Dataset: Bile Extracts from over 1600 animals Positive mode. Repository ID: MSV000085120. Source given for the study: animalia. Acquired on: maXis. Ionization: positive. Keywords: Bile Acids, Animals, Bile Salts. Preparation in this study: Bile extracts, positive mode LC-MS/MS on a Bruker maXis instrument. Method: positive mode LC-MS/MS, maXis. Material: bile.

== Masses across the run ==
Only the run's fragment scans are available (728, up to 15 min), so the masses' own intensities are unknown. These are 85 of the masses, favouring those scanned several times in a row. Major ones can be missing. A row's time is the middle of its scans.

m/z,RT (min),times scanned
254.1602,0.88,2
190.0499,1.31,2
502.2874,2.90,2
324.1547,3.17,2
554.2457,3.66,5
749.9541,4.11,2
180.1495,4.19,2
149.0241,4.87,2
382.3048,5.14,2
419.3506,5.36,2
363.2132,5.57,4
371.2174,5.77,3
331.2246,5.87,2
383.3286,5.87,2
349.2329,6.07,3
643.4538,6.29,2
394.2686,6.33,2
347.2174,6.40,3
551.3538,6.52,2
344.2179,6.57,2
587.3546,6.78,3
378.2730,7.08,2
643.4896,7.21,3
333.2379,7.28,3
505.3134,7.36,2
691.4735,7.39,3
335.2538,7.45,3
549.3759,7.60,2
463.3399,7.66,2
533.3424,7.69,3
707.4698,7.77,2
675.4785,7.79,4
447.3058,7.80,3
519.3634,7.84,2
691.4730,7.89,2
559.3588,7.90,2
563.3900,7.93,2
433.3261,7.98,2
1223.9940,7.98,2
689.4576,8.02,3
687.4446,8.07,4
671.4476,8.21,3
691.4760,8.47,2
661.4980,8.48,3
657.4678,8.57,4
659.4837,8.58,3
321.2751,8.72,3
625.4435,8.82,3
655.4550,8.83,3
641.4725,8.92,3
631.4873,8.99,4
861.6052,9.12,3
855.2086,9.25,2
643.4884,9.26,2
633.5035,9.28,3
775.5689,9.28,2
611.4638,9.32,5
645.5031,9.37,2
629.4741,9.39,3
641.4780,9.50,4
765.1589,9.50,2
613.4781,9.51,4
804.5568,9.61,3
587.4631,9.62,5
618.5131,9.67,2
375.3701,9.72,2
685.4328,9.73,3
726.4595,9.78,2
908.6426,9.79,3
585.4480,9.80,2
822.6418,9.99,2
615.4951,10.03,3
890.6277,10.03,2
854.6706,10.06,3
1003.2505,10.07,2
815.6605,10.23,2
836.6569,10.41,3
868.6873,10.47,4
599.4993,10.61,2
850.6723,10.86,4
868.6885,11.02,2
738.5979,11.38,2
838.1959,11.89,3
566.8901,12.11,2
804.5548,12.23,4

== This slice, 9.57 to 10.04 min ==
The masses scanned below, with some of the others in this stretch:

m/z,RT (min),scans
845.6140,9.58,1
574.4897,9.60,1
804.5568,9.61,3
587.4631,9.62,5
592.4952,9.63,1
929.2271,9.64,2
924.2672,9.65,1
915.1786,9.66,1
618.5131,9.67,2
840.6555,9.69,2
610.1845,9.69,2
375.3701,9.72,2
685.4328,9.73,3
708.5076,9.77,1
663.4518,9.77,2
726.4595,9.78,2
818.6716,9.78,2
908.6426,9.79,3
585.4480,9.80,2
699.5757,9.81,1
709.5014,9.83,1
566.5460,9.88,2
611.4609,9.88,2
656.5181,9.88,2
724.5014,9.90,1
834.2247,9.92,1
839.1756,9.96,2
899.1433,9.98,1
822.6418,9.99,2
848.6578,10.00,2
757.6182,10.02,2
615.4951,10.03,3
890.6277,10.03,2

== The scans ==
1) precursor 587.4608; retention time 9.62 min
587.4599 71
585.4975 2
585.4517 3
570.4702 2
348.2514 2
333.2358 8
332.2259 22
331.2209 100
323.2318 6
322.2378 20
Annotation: Candidate ion formulas, none certain: C32H63N2O7+ 0.16. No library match.

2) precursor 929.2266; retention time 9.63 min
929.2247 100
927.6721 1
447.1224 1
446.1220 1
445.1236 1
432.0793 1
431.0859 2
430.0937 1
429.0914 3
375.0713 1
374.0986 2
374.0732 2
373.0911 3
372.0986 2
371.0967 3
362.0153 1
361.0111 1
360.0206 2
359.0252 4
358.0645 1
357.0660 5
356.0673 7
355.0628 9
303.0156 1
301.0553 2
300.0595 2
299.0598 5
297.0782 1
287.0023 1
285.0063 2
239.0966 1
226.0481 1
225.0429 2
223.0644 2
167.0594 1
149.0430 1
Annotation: Likely siloxane background ion.

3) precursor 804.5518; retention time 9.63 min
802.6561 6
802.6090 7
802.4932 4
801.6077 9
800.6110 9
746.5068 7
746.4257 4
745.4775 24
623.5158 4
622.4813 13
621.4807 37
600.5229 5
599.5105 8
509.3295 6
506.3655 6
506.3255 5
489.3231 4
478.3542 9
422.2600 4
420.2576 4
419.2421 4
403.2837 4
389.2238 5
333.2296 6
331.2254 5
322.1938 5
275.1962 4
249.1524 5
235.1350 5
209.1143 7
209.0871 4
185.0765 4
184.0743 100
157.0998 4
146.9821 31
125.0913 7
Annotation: C46H79NO8P+; most likely C46H78NO8P as [M+H]+. No structure assigned. Likely class: Glycerophospholipids.
Annotated peaks:
745.4775 = C43H70O8P+ (loss of C3H9N)
509.3295 = C32H45O5+
506.3655 = C33H48NO3+
506.3255 = C25H49NO7P+
478.3542 = C28H48NO5+
403.2837 = C25H39O4+
389.2238 = C23H34O3P+
331.2254 = C21H31O3+
184.0743 = C5H15NO4P+

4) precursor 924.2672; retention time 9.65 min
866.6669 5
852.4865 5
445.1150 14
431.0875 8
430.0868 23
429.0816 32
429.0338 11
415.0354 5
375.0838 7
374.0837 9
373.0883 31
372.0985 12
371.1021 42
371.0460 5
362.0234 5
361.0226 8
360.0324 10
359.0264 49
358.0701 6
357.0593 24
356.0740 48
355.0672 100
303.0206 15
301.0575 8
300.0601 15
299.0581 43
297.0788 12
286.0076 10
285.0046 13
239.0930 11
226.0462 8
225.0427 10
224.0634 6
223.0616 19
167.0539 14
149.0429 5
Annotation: Likely siloxane background ion.

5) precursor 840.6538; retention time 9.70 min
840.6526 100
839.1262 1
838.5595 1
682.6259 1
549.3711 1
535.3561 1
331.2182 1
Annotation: Best ion formula, uncertain: C46H91NNaO10+. Another ion of the same compound would help confirm this.

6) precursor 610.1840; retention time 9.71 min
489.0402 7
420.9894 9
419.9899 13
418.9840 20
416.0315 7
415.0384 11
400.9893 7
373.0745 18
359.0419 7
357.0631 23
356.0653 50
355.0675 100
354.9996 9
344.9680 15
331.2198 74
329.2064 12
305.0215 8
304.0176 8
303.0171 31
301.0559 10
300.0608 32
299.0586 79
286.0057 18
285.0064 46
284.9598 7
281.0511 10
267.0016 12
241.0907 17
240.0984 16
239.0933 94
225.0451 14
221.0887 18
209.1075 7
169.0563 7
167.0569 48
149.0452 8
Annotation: Likely siloxane background ion.

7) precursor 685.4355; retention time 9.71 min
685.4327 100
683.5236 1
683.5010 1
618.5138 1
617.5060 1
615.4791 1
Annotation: Best ion formula, uncertain: C42H63NaO4P+. Another ion of the same compound would help confirm this.

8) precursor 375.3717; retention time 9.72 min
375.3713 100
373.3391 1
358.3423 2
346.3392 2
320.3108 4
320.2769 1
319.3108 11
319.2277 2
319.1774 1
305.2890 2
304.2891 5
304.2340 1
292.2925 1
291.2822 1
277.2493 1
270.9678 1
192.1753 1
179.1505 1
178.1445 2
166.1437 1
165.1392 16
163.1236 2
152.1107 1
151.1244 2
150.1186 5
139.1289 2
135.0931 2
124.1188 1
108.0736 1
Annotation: Losses from the precursor: C4H8 to 319.3108. Candidate ion formulas, none certain: C25H47N2+ 0.70. Top candidate: [M+H]+ of C25H46N2. Under C25H47N2+: fragment formulas: 319.3108 C21H39N2+, 192.1753 C13H22N+, 165.1392 C10H17N2+, 163.1236 C10H15N2+. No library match.

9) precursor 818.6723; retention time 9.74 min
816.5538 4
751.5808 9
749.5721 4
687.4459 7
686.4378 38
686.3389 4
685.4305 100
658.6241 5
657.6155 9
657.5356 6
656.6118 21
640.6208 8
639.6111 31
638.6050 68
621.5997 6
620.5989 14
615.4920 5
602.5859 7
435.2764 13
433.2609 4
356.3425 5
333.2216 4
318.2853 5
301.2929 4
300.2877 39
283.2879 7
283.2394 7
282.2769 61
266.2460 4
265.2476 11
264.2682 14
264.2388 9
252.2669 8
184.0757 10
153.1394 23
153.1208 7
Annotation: Best ion formula, uncertain: C46H92NO10+.

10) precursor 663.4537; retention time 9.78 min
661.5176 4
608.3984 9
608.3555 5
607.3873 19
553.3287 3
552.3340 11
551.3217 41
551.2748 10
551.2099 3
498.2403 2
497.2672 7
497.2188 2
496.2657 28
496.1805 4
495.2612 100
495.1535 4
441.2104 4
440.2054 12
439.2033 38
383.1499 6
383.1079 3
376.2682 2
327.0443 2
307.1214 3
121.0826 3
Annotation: Ion formula C42H64O4P+; adduct and structure open. This scan alone may not settle the call.

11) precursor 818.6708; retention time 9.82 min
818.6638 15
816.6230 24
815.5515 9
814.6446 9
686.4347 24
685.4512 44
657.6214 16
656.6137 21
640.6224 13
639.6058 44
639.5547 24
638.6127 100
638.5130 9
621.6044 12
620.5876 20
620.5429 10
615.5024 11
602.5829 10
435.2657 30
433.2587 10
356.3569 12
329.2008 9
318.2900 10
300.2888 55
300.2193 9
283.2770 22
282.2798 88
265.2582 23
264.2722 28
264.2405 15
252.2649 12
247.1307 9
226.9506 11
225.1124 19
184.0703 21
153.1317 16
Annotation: C46H92NO10+; most likely C46H91NO10 as [M+H]+. No structure assigned. Likely class: Sphingolipids.
Annotated peaks:
818.6638 = precursor
657.6214 = C44H81O3+
656.6137 = C44H80O3+•
640.6224 = C40H82NO4+ (loss of C6H10O6)
639.6058 = C44H79O2+
639.5547 = C39H75O6+ (loss of C7H17NO4)
638.6127 = C40H80NO4+ (loss of C6H12O6)
620.5876 = C44H76O+•
620.5429 = C35H74NO7+ (loss of C11H18O3)
433.2587 = C25H37O6+
300.2888 = C18H38NO2+
300.2193 = C16H30NO4+
282.2798 = C18H36NO+
225.1124 = C12H17O4+

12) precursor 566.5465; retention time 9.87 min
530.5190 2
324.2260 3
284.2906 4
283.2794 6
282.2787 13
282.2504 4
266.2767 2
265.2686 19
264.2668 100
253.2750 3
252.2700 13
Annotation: Cer 18:1;O2/18:0, C36H71NO3, [M+H]+; ceramide by its class-specific fragments. Double-bond positions are not determined.
Annotated peaks:
282.2787 = C18H36NO+
252.2700 = C17H34N+

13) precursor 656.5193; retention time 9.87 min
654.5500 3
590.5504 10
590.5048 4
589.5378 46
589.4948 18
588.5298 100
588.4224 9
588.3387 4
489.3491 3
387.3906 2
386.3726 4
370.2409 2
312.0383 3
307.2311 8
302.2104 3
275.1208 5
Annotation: Likely inorganic or metal-containing ion.

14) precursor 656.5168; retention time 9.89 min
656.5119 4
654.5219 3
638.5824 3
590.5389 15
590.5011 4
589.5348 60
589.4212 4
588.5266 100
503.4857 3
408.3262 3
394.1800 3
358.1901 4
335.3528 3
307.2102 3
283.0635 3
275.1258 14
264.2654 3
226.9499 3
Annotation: Likely inorganic or metal-containing ion.

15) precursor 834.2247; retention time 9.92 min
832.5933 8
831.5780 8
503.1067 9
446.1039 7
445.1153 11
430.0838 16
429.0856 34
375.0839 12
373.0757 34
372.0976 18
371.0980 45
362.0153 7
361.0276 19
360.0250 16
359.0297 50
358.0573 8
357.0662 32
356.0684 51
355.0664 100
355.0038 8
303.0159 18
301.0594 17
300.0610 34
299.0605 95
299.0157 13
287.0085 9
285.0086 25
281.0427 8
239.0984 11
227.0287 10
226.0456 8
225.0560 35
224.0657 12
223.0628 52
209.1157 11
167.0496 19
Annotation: Likely siloxane background ion.

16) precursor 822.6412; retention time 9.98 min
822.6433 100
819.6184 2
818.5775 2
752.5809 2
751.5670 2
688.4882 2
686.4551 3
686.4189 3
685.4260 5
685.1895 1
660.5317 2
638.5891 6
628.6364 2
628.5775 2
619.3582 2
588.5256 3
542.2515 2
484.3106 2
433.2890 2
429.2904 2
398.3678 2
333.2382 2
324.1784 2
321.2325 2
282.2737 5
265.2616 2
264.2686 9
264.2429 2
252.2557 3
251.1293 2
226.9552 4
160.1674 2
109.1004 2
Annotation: Best ion formula, uncertain: C46H89NNaO9+. This scan alone may not settle the call.

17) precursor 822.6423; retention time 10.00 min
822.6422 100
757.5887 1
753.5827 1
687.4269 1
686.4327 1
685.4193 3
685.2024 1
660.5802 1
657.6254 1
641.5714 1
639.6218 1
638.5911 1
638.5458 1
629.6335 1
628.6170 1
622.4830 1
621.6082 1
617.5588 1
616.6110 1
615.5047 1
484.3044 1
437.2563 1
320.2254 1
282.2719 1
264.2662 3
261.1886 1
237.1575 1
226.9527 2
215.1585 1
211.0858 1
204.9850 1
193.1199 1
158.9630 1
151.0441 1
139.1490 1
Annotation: Best ion formula, uncertain: C46H89NNaO9+. This scan alone may not settle the call.

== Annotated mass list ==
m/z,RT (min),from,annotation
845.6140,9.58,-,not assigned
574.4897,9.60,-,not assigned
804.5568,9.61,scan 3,probably C46H78NO8P [M+H]+
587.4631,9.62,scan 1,not assigned
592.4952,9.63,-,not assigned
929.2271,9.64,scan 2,probably a siloxane background ion
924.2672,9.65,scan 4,probably a siloxane background ion
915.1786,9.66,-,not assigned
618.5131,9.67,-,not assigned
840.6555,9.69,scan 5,tentatively C46H91NNaO10+
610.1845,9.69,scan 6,probably a siloxane background ion
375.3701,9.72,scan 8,not assigned
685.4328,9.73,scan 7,tentatively C42H63NaO4P+
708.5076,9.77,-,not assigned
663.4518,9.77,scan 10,probably C42H64O4P+
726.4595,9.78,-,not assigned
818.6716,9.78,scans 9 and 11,probably C46H91NO10 [M+H]+
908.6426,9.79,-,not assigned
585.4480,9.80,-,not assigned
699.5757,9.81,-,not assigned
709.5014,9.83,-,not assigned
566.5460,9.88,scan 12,"Cer 18:1;O2/18:0, C36H71NO3 [M+H]+"
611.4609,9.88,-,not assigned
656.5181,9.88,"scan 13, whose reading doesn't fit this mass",not assigned
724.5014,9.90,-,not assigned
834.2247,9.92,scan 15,probably a siloxane background ion
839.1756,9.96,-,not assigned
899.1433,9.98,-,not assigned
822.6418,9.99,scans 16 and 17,tentatively C46H89NNaO9+
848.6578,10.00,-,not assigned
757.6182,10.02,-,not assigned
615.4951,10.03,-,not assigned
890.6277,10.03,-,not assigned